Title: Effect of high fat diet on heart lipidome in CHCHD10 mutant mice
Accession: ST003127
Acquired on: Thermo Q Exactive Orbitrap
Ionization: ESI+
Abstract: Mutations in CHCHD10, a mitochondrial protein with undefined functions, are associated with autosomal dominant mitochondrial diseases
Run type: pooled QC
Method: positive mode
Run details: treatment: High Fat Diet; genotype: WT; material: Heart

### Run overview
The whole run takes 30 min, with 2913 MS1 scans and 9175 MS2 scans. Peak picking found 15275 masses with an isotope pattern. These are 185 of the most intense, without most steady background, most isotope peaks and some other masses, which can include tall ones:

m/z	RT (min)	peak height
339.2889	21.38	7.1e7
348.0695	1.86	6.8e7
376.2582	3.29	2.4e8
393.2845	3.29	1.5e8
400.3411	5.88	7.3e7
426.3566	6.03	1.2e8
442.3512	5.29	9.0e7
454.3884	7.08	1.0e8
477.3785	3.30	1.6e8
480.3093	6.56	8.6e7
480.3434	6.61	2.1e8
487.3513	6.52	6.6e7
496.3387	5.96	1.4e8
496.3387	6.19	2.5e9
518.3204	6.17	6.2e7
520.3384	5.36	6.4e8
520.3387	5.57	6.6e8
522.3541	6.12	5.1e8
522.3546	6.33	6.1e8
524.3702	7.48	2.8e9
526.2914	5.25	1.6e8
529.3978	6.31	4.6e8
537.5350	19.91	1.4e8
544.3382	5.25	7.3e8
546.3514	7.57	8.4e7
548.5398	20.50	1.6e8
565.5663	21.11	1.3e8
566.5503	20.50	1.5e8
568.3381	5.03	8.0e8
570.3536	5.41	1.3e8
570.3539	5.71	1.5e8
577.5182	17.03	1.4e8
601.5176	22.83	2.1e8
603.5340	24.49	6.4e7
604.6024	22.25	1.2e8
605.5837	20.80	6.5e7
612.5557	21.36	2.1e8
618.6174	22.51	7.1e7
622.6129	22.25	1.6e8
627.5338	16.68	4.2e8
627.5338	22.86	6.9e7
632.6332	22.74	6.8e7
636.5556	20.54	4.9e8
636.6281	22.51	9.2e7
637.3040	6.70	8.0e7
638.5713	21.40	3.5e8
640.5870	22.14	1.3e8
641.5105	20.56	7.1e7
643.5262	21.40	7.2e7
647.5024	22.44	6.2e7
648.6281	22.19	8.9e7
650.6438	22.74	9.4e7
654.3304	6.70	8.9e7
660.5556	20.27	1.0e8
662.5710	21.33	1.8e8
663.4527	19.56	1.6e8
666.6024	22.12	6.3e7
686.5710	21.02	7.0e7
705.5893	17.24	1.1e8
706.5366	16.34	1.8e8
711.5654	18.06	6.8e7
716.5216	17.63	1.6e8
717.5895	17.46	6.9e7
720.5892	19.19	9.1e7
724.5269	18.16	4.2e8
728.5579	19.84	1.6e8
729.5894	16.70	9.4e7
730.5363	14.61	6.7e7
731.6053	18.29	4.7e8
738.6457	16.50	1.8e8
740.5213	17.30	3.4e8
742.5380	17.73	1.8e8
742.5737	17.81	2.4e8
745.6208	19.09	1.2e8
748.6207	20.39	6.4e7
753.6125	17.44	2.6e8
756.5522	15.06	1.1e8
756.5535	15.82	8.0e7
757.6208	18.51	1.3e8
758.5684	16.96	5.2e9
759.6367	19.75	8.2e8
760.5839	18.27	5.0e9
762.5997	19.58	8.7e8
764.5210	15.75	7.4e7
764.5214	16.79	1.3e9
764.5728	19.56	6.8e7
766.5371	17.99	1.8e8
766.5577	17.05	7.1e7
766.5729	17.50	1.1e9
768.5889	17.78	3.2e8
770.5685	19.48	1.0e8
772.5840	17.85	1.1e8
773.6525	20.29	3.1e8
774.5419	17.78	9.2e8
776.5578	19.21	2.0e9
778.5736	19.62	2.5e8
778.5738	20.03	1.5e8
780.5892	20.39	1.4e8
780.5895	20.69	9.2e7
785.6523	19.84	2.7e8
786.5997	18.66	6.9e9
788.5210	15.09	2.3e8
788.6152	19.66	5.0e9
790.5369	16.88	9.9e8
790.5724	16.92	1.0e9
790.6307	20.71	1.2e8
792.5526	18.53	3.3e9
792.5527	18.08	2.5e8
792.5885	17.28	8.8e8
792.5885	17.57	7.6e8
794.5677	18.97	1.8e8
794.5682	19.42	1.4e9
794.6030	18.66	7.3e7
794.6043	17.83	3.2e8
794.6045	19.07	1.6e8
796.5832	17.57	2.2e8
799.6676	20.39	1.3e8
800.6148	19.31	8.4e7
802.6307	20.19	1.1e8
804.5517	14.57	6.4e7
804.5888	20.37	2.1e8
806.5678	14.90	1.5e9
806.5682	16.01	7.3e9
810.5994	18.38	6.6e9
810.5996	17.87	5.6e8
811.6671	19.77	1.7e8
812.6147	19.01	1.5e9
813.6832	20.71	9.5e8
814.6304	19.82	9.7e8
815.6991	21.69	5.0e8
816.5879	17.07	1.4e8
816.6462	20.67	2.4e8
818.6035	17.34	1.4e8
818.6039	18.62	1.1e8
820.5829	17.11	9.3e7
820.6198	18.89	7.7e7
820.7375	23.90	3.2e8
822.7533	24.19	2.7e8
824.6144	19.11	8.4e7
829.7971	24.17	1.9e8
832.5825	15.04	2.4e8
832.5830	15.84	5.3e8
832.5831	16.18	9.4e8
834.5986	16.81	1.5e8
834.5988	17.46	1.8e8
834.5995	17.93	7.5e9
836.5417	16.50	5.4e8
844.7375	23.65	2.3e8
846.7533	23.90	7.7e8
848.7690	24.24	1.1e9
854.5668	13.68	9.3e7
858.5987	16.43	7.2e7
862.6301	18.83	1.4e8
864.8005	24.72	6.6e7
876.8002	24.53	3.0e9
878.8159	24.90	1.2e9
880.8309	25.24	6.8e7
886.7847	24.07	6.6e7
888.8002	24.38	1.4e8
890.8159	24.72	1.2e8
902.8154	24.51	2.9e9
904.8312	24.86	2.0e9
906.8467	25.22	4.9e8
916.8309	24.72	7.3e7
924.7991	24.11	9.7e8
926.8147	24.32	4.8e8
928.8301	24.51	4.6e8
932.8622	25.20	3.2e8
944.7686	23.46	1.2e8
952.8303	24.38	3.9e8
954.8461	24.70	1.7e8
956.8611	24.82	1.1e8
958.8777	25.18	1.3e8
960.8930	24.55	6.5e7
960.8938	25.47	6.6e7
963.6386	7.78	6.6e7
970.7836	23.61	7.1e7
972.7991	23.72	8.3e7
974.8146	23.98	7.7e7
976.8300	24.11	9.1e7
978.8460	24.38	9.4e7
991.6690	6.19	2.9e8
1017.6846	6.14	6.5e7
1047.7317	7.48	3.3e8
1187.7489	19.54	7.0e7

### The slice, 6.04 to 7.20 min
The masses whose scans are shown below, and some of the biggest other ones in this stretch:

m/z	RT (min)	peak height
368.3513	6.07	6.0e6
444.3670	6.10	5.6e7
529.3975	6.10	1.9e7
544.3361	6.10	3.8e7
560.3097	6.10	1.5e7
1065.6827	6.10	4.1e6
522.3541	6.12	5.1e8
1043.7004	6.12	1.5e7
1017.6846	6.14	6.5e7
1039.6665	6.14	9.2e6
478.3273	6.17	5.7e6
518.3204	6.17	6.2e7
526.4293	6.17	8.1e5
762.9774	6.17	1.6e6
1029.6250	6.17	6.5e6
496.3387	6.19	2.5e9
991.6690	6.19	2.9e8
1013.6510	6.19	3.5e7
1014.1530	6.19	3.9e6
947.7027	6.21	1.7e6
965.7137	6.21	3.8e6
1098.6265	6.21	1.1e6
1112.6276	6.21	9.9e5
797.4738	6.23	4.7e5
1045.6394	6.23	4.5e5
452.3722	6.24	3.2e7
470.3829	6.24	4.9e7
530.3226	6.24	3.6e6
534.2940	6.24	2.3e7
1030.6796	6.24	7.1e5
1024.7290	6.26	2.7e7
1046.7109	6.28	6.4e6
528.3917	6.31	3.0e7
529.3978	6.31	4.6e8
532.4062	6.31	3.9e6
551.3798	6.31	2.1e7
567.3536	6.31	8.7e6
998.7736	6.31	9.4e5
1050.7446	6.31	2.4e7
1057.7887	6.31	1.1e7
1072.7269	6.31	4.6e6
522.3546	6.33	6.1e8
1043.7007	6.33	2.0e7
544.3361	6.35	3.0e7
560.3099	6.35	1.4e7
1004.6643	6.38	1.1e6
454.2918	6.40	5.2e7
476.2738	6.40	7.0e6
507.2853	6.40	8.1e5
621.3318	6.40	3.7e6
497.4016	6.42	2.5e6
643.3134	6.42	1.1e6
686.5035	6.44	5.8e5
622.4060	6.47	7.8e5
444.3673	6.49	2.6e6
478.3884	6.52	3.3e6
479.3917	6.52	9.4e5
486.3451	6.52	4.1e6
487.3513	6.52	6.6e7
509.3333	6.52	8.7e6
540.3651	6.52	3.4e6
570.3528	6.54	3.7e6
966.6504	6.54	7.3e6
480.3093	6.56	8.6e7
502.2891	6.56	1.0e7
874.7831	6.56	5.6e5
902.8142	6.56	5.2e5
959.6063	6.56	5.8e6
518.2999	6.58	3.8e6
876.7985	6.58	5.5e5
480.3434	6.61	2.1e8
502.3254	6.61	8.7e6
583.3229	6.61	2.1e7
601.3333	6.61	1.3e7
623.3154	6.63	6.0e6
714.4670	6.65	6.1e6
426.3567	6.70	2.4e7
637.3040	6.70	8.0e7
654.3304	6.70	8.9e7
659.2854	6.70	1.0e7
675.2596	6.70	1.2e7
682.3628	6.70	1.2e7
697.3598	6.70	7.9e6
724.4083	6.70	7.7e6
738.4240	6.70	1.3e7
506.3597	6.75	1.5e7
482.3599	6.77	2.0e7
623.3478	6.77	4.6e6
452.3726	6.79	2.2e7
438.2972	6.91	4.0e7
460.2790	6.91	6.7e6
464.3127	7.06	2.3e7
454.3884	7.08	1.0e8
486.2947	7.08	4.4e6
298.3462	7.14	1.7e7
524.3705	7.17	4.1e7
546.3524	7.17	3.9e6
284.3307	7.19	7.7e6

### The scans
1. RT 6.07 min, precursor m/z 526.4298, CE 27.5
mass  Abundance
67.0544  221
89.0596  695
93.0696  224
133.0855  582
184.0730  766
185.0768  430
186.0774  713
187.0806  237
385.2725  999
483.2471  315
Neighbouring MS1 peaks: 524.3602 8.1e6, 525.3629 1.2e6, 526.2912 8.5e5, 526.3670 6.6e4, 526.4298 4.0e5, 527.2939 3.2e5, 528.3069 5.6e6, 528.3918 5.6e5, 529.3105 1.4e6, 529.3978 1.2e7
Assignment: Low-mass fragments fit 133.0855 C6H13O3+, 93.0696 C7H9+, 89.0596 C4H9O2+, 67.0544 C5H7+. No confident formula. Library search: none. The spectrum may be mixed.

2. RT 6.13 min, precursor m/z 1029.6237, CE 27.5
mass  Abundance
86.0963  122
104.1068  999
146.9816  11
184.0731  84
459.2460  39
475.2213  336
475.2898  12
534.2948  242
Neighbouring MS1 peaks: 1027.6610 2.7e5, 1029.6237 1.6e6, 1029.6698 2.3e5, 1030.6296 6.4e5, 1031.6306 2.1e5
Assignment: Ion formula probably C48H100KN2O14P2+. This ion alone may not settle the call.
Peaks: 104.1068 C5H14NO+ | 86.0963 C5H12N+

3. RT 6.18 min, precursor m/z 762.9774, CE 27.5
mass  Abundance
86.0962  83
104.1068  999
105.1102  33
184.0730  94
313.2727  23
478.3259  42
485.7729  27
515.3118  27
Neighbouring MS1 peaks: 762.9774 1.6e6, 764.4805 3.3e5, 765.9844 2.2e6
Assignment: Low-mass fragments fit 104.1068 C5H14NO+, 86.0962 C5H12N+. No confident formula. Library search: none.

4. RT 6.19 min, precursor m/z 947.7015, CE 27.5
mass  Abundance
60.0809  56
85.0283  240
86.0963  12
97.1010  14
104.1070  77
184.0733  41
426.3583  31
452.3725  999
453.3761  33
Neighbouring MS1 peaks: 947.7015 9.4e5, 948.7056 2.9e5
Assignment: Low-mass fragments fit 104.1070 C5H14NO+, 85.0283 C4H5O2+, 60.0809 C3H10N+. No confident formula. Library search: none.

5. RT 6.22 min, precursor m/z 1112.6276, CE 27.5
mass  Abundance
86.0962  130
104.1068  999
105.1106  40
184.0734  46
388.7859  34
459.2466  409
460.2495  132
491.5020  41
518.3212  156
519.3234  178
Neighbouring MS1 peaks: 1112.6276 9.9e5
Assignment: Low-mass fragments fit 104.1068 C5H14NO+, 86.0962 C5H12N+. No confident formula. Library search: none.

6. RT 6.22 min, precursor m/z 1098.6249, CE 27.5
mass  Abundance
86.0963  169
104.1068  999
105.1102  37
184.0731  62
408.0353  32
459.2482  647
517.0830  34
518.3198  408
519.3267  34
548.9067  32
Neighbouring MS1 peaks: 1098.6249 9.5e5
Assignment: Low-mass fragments fit 104.1068 C5H14NO+, 86.0963 C5H12N+. No confident formula. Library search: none.

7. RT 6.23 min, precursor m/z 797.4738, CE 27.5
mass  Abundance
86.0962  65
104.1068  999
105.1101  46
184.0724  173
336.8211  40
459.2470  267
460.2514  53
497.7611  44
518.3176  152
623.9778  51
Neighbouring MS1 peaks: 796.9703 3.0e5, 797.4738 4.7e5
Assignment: Low-mass fragments fit 104.1068 C5H14NO+, 86.0962 C5H12N+. No confident formula. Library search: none.

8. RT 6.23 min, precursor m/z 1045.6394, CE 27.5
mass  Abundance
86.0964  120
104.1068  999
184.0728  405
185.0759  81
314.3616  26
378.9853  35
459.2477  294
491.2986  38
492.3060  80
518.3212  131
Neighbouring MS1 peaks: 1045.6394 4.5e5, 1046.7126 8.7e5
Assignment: Low-mass fragments fit 104.1068 C5H14NO+, 86.0964 C5H12N+. No confident formula. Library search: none.

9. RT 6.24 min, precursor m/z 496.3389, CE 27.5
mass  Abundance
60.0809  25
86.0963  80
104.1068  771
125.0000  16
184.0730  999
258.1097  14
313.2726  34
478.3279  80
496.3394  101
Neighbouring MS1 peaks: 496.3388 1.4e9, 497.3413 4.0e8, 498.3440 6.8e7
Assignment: Lipid: LPC 16:0 (C24H50NO7P, [M+H]+).
Peaks: 496.3394 C24H51NO7P+ (precursor) | 478.3279 C24H49NO6P+ (loss of H2O) | 104.1068 C5H14NO+ | 86.0963 C5H12N+

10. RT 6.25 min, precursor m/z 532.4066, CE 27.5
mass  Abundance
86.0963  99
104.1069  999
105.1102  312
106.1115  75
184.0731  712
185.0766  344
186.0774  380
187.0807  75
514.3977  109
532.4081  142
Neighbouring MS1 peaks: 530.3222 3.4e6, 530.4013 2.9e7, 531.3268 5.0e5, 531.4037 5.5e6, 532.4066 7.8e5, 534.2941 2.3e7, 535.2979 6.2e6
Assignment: Mass differences fit H2O to 514.3977. Low-mass fragments fit 104.1069 C5H14NO+, 86.0963 C5H12N+. No confident formula. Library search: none.

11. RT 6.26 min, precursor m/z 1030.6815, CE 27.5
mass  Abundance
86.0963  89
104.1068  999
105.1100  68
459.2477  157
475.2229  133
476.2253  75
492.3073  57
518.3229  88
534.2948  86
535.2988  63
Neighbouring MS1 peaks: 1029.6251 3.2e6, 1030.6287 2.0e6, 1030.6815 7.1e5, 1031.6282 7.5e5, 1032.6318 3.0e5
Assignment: Ion formula probably C48H103N3NaO14P2+. This ion alone may not settle the call. The spectrum may be mixed.
Peaks: 104.1068 C5H14NO+ | 86.0963 C5H12N+

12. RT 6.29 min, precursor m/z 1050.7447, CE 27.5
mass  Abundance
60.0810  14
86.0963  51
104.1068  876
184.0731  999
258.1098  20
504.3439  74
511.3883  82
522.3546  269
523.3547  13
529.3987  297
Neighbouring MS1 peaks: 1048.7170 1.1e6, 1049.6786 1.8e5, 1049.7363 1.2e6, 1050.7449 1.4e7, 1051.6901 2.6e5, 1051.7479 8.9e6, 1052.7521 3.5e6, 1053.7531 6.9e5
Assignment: Low-mass fragments fit 104.1068 C5H14NO+, 86.0963 C5H12N+. No confident formula. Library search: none.

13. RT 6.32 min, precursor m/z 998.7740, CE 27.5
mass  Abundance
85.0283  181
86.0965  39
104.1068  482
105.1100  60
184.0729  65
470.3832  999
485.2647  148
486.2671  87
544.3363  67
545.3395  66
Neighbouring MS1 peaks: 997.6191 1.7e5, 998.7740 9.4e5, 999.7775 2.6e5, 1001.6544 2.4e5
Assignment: Low-mass fragments fit 104.1068 C5H14NO+, 85.0283 C4H5O2+. No confident formula. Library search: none.

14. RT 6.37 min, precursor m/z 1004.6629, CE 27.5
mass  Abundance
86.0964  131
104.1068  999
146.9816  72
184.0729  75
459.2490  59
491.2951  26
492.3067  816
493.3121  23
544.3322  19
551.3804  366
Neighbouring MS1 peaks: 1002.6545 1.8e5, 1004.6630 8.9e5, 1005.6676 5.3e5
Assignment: Low-mass fragments fit 104.1068 C5H14NO+, 86.0964 C5H12N+. No confident formula. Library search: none.

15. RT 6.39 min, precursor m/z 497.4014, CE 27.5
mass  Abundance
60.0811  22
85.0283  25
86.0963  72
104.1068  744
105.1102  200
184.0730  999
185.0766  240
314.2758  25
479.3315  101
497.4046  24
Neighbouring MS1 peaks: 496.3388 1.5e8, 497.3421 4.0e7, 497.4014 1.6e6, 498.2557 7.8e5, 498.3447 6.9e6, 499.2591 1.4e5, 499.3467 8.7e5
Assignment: Low-mass fragments fit 104.1068 C5H14NO+, 86.0963 C5H12N+. No confident formula. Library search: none. The spectrum may be mixed.

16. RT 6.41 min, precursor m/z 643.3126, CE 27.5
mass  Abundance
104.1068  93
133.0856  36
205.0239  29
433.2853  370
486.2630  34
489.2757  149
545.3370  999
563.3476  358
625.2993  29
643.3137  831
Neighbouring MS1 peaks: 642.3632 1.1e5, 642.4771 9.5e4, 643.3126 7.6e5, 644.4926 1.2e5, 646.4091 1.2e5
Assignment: Ion C29H53N2NaO8PS+, likely [M+Na]+ of C29H53N2O8PS; structure open. Likely class: Carboxylic acids and derivatives. This ion alone may not settle the call.
Peaks: 643.3137 C29H53N2NaO8PS+ (precursor) | 563.3476 C29H52N2NaO5S+ (loss of HPO3) | 545.3370 C29H50N2NaO4S+ (loss of H3PO4) | 104.1068 C5H14NO+

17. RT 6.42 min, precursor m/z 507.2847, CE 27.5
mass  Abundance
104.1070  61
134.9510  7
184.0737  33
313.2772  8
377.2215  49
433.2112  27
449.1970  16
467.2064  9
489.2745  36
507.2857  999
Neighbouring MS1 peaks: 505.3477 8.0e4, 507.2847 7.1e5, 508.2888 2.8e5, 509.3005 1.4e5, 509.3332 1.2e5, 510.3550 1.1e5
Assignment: Mass differences fit H2O to 489.2745. Low-mass fragments fit 104.1070 C5H14NO+. Tentative formulas, best first: C25H44N2NaO5S+ 0.33. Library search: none.

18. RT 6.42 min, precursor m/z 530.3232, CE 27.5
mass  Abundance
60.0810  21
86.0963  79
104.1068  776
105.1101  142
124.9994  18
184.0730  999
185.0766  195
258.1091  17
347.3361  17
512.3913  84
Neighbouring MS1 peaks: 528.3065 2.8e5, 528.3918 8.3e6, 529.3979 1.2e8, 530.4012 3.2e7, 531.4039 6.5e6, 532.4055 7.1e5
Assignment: Ion C27H49NO7P+, likely [M+H]+ of C27H48NO7P; structure open. Likely class: Glycerophospholipids. The spectrum may be mixed.
Peaks: 104.1068 C5H14NO+ | 86.0963 C5H12N+

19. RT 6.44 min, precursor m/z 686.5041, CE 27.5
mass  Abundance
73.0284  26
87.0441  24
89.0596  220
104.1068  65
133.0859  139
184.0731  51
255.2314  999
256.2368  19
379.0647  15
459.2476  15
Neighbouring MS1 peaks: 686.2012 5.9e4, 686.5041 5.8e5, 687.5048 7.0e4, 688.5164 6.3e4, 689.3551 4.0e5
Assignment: [M+NH4]+ of C34H68O12; a weak lead is CCCCCCCCCCCCCC(=O)OCCOCCOCCOCCOCCOCCOCCOCCOCCOCCO or something close to it. Likely class: Fatty Acyls.
Peaks: 255.2314 C16H31O2+ | 133.0859 C6H13O3+ | 89.0596 C4H9O2+

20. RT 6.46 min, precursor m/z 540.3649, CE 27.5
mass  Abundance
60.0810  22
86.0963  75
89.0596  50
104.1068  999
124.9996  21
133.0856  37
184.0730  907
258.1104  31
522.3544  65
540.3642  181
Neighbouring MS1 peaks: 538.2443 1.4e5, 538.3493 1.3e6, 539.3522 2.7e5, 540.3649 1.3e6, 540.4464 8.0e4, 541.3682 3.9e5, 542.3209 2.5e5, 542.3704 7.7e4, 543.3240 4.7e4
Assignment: Tentatively the lipid LPC 18:0;O (C26H54NO8P, [M+H]+).
Peaks: 540.3642 C26H55NO8P+ (precursor) | 522.3544 C26H53NO7P+ (loss of H2O) | 104.1068 C5H14NO+ | 89.0596 C4H9O2+ | 86.0963 C5H12N+

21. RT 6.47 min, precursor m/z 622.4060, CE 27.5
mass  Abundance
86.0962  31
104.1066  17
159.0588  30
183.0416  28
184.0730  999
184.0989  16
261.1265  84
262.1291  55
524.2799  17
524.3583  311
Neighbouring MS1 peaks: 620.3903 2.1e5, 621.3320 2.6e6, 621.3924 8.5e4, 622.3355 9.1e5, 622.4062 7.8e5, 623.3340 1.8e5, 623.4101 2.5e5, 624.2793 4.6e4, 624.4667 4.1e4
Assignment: Likely the lipid PC 23:1;O (C31H60NO9P, [M+H]+). The spectrum may be mixed.
Peaks: 262.1291 C11H20NO6+ | 261.1265 C19H17O+

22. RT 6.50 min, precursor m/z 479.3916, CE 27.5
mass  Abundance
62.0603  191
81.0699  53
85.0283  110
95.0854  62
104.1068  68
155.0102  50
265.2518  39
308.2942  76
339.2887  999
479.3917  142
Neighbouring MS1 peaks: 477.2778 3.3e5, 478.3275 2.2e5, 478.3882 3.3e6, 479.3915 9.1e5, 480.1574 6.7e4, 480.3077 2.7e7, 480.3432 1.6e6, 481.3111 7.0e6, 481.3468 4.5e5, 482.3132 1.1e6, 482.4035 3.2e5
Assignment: Ion formula C29H52NO4+; adduct and structure open. Likely class: Fatty Acyls. The selected precursor is its M+1 isotope peak.

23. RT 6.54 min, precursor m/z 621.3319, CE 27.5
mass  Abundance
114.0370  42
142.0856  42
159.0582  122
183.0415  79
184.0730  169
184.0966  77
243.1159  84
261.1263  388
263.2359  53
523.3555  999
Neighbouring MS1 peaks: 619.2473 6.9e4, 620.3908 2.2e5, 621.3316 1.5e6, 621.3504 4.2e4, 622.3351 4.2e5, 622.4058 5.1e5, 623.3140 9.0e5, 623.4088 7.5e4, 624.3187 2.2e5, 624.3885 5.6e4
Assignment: Elutes with scan 16, and the two masses fit one molecule, C29H53N2O8PS, as [M+Na]+ there and [M+H]+ here. That would make the ion C29H54N2O8PS+.
Chance of each structure for C29H53N2O8PS [M+H]+: CCCCCC=CCC=CCCCCCCCC(=O)SCCNC(=O)CCNC(=O)C(O)C(C)(C)COP(=O)(O)O, p=0.48 | something else, p=0.52
Peaks: 523.3555 C29H51N2O4S+ (loss of H3PO4) | 263.2359 C18H31O+ | 184.0966 C9H14NO3+ | 183.0415 C5H12O5P+ | 159.0582 C6H11N2OS+ | 142.0856 C7H12NO2+ | 114.0370 C5H8NS+

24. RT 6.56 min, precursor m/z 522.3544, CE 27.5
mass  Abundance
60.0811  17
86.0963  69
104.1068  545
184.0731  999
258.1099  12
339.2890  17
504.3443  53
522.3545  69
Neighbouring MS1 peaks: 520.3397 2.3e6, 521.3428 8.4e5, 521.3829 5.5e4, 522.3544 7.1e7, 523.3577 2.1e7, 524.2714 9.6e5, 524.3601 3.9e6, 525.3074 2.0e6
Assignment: lysophosphatidylcholine; LPC 18:1; C26H52NO7P; [M+H]+.
Peaks: 522.3545 C26H53NO7P+ (precursor) | 504.3443 C26H51NO6P+ (loss of H2O) | 104.1068 C5H14NO+ | 86.0963 C5H12N+

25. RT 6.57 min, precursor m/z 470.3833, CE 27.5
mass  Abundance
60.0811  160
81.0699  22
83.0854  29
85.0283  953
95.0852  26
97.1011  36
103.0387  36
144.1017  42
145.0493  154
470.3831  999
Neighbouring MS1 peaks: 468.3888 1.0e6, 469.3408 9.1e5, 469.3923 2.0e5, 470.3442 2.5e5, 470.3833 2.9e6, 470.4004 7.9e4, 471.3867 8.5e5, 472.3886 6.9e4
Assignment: [M+H]+ of CAR 20:1;O, C27H51NO5 (rule-based lipid annotation).
Peaks: 470.3831 C27H52NO5+ (precursor) | 145.0493 C6H9O4+ | 144.1017 C7H14NO2+ | 85.0283 C4H5O2+ | 60.0811 C3H10N+

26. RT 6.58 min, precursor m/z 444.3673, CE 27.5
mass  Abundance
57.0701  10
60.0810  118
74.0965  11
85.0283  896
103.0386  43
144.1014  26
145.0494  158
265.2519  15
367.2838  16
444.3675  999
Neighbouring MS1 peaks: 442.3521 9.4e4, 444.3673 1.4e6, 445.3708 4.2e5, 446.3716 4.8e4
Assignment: CAR 18:0;O, C25H49NO5, [M+H]+; acylcarnitine by its class-specific fragments.
Peaks: 444.3675 C25H50NO5+ (precursor) | 145.0494 C6H9O4+ | 103.0386 C4H7O3+ | 85.0283 C4H5O2+ | 60.0810 C3H10N+

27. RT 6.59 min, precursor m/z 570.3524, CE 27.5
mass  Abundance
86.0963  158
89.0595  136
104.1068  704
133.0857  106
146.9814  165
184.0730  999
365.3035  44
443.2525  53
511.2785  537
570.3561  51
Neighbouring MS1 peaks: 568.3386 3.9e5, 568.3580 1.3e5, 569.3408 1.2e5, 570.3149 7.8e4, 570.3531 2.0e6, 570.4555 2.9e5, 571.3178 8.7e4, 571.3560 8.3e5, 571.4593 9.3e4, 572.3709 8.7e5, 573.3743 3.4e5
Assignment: Likely the lipid LPC 22:5 (C30H52NO7P, [M+H]+). A better scan would help confirm this.
Peaks: 570.3561 C30H53NO7P+ (precursor) | 365.3035 C23H41O3+ | 104.1068 C5H14NO+ | 86.0963 C5H12N+

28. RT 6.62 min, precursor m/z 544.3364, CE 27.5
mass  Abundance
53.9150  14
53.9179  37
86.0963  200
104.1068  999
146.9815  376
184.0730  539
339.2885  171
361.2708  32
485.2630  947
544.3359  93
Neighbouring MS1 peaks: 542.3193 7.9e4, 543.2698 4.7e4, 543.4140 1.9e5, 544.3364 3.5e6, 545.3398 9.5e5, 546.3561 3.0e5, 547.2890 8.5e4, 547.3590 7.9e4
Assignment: Appears at about the same time as scan 24, and the two masses fit one molecule, C26H52NO7P, as [M+H]+ there and [M+Na]+ here. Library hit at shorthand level: LPC 18:1 | C26H52NO7P | [M+Na]+. Compound class: lysophosphatidylcholine.
Peaks: 544.3359 C26H52NNaO7P+ (precursor) | 485.2630 C23H43NaO7P+ (loss of C3H9N) | 339.2885 C21H39O3+ | 146.9815 C2H5NaO4P+ | 104.1068 C5H14NO+ | 86.0963 C5H12N+

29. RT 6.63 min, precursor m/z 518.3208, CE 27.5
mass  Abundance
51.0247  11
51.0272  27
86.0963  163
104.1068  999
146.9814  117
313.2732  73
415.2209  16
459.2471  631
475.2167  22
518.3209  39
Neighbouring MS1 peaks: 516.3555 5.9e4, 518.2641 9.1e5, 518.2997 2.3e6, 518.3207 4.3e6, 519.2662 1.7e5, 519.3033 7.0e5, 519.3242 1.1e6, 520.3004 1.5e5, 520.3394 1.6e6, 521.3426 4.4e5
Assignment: This mass peaks at the same time as that of scan 9, and together they fit one molecule, C24H50NO7P, as [M+H]+ there and [M+Na]+ here. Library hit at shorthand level: LPC 16:0 | C24H50NO7P | [M+Na]+. The spectrum gives chain length, not branching or attachment site. Belongs to lysophosphatidylcholine.
Peaks: 518.3209 C24H50NNaO7P+ (precursor) | 459.2471 C21H41NaO7P+ (loss of C3H9N) | 415.2209 C19H37NaO6P+ | 313.2732 C19H37O3+ | 146.9814 C2H5NaO4P+ | 104.1068 C5H14NO+ | 86.0963 C5H12N+

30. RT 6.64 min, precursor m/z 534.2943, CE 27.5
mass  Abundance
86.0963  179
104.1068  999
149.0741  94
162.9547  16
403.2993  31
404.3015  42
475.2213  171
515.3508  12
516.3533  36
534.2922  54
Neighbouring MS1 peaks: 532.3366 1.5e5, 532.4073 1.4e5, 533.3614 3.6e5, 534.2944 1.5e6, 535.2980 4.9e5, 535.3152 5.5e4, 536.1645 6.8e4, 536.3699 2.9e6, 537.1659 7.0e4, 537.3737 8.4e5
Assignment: Likely the lipid LPC 16:0 (C24H50NO7P, [M+K]+).
Peaks: 534.2922 C24H50KNO7P+ (precursor) | 475.2213 C21H41KO7P+ (loss of C3H9N) | 104.1068 C5H14NO+ | 86.0963 C5H12N+

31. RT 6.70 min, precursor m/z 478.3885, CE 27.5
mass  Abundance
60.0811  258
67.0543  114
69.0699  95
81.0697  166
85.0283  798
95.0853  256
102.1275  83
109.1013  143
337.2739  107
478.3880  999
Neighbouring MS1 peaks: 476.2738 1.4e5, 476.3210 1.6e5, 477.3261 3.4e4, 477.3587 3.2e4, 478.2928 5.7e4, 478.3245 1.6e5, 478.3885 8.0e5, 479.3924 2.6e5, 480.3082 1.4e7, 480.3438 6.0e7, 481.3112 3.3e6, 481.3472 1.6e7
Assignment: Ion formula C29H52NO4+; adduct and structure open. Likely class: Fatty Acyls.
Peaks: 478.3880 C29H52NO4+ (precursor) | 337.2739 C21H37O3+ | 109.1013 C8H13+ | 102.1275 C6H16N+ | 95.0853 C7H11+ | 85.0283 C4H5O2+ | 81.0697 C6H9+ | 69.0699 C5H9+ | 67.0543 C5H7+ | 60.0811 C3H10N+

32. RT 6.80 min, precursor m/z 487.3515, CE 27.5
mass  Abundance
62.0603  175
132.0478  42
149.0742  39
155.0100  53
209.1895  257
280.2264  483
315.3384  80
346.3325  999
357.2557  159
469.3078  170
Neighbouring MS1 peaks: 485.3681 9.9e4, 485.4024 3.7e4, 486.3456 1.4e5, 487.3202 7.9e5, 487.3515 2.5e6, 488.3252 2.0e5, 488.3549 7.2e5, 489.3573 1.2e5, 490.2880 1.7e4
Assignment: Mass differences fit C2H8NO4P to 346.3325. Low-mass fragments fit 62.0603 C2H8NO+. No confident formula. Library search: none.

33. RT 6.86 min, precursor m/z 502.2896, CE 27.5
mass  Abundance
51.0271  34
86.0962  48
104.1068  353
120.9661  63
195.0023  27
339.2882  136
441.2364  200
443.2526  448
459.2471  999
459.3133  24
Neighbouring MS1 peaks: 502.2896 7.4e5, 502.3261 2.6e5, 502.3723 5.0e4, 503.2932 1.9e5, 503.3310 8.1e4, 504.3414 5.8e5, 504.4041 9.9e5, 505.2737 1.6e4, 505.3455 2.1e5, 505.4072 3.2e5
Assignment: Likely the lipid LPE 18:1 (C23H46NO7P, [M+Na]+).
Peaks: 459.2471 C21H41NaO7P+ (loss of C2H5N) | 443.2526 C21H41NaO6P+ (loss of C2H5NO) | 441.2364 C21H39NaO6P+ (loss of C2H7NO) | 104.1068 C5H14NO+ | 86.0962 C5H12N+

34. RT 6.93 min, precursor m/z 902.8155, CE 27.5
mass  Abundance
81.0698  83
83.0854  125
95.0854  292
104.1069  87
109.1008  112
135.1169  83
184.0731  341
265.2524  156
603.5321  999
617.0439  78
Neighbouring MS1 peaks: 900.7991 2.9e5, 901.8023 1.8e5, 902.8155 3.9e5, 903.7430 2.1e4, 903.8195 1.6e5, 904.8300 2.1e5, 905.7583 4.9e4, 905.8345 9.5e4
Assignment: triacylglycerol; TG 54:3; C57H104O6; [M+NH4]+.
Peaks: 603.5321 C39H71O4+ | 265.2524 C18H33O+ | 135.1169 C10H15+ | 109.1008 C8H13+ | 95.0854 C7H11+ | 83.0854 C6H11+ | 81.0698 C6H9+

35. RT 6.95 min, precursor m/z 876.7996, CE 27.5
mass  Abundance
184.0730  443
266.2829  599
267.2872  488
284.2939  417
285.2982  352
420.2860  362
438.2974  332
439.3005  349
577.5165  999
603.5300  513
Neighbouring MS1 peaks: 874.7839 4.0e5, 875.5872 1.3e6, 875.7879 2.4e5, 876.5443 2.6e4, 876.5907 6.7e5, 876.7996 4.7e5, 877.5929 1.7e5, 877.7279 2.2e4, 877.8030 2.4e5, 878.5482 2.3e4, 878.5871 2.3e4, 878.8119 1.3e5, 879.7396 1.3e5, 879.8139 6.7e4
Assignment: No confident formula. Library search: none. The spectrum may be mixed.

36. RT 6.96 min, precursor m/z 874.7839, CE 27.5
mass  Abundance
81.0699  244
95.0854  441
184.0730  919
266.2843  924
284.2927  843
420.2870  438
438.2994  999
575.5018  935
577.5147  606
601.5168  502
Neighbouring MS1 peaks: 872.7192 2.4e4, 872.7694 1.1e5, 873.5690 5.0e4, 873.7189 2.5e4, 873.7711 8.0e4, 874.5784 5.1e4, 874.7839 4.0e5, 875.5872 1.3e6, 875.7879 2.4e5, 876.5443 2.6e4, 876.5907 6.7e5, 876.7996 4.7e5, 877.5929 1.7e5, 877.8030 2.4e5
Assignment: Level 4: C55H104NO6+.
Peaks: 601.5168 C39H69O4+ | 575.5018 C37H67O4+ | 420.2870 C25H40O5+• | 266.2843 C18H36N+ | 95.0854 C7H11+ | 81.0699 C6H9+

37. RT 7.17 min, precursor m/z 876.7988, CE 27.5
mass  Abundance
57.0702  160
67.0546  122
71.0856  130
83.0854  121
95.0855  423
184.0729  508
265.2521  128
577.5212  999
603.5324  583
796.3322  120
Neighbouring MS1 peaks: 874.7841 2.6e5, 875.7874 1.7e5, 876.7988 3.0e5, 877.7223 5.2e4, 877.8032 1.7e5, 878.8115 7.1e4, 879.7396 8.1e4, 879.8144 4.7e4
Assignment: [M+NH4]+ of TG 52:2, C55H102O6 (rule-based lipid annotation).
Peaks: 603.5324 C39H71O4+ | 265.2521 C18H33O+ | 95.0855 C7H11+ | 83.0854 C6H11+ | 71.0856 C5H11+ | 67.0546 C5H7+ | 57.0702 C4H9+

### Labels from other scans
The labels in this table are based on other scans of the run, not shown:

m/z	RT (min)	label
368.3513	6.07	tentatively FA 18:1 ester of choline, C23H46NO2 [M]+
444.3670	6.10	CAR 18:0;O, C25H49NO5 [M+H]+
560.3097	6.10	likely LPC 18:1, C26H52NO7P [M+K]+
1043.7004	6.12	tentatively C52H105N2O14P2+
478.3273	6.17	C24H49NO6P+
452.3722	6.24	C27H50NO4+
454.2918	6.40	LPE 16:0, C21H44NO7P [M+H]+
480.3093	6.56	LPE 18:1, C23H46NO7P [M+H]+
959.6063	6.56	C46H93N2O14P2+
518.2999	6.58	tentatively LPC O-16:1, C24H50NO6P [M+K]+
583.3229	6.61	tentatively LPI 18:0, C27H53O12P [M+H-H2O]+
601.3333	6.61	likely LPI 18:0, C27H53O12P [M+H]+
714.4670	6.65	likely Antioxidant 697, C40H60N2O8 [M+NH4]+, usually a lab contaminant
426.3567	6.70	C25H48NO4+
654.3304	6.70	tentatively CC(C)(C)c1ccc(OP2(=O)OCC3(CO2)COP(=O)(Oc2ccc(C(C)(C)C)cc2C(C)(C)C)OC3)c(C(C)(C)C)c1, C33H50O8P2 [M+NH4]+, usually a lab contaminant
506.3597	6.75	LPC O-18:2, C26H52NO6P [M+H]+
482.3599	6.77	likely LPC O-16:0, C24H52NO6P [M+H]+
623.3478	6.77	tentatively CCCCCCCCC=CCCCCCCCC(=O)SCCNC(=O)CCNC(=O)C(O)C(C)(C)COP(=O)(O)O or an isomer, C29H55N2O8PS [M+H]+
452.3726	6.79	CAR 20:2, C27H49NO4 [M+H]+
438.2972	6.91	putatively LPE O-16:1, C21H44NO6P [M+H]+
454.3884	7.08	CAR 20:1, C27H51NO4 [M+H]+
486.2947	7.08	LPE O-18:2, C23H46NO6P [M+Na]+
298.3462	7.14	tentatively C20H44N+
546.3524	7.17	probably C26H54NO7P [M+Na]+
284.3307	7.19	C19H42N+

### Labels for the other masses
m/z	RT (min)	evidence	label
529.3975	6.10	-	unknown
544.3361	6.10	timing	probably [M+Na]+ of the molecule that gives 560.3097 (likely LPC 18:1)
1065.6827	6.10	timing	probably [2M+Na]+ of the molecule that gives 560.3097 (likely LPC 18:1)
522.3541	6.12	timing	probably [M+H]+ of the molecule that gives 560.3097 (likely LPC 18:1)
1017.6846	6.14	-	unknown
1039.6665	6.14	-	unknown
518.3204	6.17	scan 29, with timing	probably [M+Na]+ of the molecule that gives 496.3387 (LPC 16:0)
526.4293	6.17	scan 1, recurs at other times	unknown (perhaps background, or a peak's tail)
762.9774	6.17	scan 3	unknown
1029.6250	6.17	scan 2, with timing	probably [2M+K]+ of the molecule that gives 496.3387 (LPC 16:0)
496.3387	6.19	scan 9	LPC 16:0, C24H50NO7P [M+H]+
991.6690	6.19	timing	probably [2M+H]+ of the molecule that gives 496.3387 (LPC 16:0)
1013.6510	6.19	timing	probably [2M+Na]+ of the molecule that gives 496.3387 (LPC 16:0)
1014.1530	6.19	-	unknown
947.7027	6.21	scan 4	unknown
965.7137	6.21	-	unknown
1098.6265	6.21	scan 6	unknown
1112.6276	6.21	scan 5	unknown
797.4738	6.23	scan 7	unknown
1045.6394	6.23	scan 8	unknown
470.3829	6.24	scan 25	CAR 20:1;O, C27H51NO5 [M+H]+
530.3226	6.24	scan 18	probably C27H48NO7P [M+H]+ (the spectrum may be mixed)
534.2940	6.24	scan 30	likely LPC 16:0, C24H50NO7P [M+K]+
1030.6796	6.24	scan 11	tentatively C48H103N3NaO14P2+ (the spectrum may be mixed)
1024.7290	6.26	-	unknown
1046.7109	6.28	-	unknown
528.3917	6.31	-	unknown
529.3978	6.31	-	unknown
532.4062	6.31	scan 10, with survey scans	probably an isotope peak of 529.3978
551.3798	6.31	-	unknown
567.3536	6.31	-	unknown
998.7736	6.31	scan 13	unknown
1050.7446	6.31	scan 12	unknown
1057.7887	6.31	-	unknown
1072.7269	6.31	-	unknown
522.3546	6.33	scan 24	LPC 18:1, C26H52NO7P [M+H]+
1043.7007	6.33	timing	probably [2M+H]+ of the molecule that gives 522.3546 (LPC 18:1)
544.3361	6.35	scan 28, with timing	probably [M+Na]+ of the molecule that gives 522.3546 (LPC 18:1)
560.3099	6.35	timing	probably [M+K]+ of the molecule that gives 522.3546 (LPC 18:1)
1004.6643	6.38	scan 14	unknown
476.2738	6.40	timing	probably [M+Na]+ of the molecule that gives 454.2918 (LPE 16:0)
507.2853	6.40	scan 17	unknown
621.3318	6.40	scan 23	probably C29H53N2O8PS [M+H]+
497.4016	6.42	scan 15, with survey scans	probably an isotope peak of 496.3978
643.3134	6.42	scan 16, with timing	probably [M+Na]+ of the molecule that gives 621.3318 (C29H53N2O8PS)
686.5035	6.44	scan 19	tentatively CCCCCCCCCCCCCC(=O)OCCOCCOCCOCCOCCOCCOCCOCCOCCOCCO or an isomer, C34H68O12 [M+NH4]+, usually a lab contaminant
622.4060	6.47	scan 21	likely PC 23:1;O, C31H60NO9P [M+H]+ (the spectrum may be mixed)
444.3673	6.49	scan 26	CAR 18:0;O, C25H49NO5 [M+H]+
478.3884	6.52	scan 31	C29H52NO4+
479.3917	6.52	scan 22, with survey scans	probably an isotope peak of 478.3884
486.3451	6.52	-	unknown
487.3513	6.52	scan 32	unknown
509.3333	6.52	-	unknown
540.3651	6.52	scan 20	tentatively LPC 18:0;O, C26H54NO8P [M+H]+
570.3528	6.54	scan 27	likely LPC 22:5, C30H52NO7P [M+H]+
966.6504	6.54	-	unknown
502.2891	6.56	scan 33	likely LPE 18:1, C23H46NO7P [M+Na]+
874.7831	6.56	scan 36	C55H104NO6+
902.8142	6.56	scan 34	TG 54:3, C57H104O6 [M+NH4]+
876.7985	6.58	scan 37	TG 52:2, C55H102O6 [M+NH4]+
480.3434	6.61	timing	probably [M+H]+ of the molecule that gives 518.2999 (tentatively LPC O-16:1)
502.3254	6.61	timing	probably [M+Na]+ of the molecule that gives 518.2999 (tentatively LPC O-16:1)
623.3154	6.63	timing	probably [M+Na]+ of the molecule that gives 601.3333 (likely LPI 18:0)
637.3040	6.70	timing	probably [M+H]+ of the molecule that gives 654.3304 (C33H50O8P2), usually a lab contaminant
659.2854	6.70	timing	probably [M+Na]+ of the molecule that gives 654.3304 (C33H50O8P2), usually a lab contaminant
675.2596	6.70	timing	probably [M+K]+ of the molecule that gives 654.3304 (C33H50O8P2), usually a lab contaminant
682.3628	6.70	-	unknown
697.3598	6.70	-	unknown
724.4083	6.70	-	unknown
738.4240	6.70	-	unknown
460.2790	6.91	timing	probably [M+Na]+ of the molecule that gives 438.2972 (putatively LPE O-16:1)
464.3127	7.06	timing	probably [M+H]+ of the molecule that gives 486.2947 (LPE O-18:2)
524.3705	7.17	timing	probably [M+H]+ of the molecule that gives 546.3524 (C26H54NO7P)

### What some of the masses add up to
- At 6.10 min, 4 masses probably come from one molecule, likely LPC 18:1 (C26H52NO7P): 560.3097 [M+K]+, 522.3541 [M+H]+, 544.3361 [M+Na]+ and 1065.6827 [2M+Na]+.
- At 6.19 min, 5 masses probably come from one molecule, LPC 16:0 (C24H50NO7P): 496.3387 [M+H]+, 518.3204 [M+Na]+, 991.6690 [2M+H]+, 1013.6510 [2M+Na]+ and 1029.6250 [2M+K]+.
- At 6.33 min, 4 masses probably come from one molecule, LPC 18:1 (C26H52NO7P): 522.3546 [M+H]+, 544.3361 [M+Na]+, 560.3099 [M+K]+ and 1043.7007 [2M+H]+.
- At 6.40 min, 2 masses probably come from one molecule, LPE 16:0 (C21H44NO7P): 454.2918 [M+H]+ and 476.2738 [M+Na]+.
- At 6.40 min, 2 masses probably come from one molecule, C29H53N2O8PS: 621.3318 [M+H]+ and 643.3134 [M+Na]+.
- At 6.58 min, 3 masses probably come from one molecule, tentatively LPC O-16:1 (C24H50NO6P): 518.2999 [M+K]+, 480.3434 [M+H]+ and 502.3254 [M+Na]+.
- At 6.61 min, 2 masses probably come from one molecule, likely LPI 18:0 (C27H53O12P): 601.3333 [M+H]+ and 623.3154 [M+Na]+.
- At 6.70 min, 4 masses probably come from one molecule, tentatively CC(C)(C)c1ccc(OP2(=O)OCC3(CO2)COP(=O)(Oc2ccc(C(C)(C)C)cc2C(C)(C)C)OC3)c(C(C)(C)C)c1 (C33H50O8P2), usually a lab contaminant: 654.3304 [M+NH4]+, 637.3040 [M+H]+, 659.2854 [M+Na]+ and 675.2596 [M+K]+.
- At 6.91 min, 2 masses probably come from one molecule, putatively LPE O-16:1 (C21H44NO6P): 438.2972 [M+H]+ and 460.2790 [M+Na]+.
- At 7.08 min, 2 masses probably come from one molecule, LPE O-18:2 (C23H46NO6P): 486.2947 [M+Na]+ and 464.3127 [M+H]+.
- At 7.17 min, 2 masses probably come from one molecule, C26H54NO7P: 546.3524 [M+Na]+ and 524.3705 [M+H]+.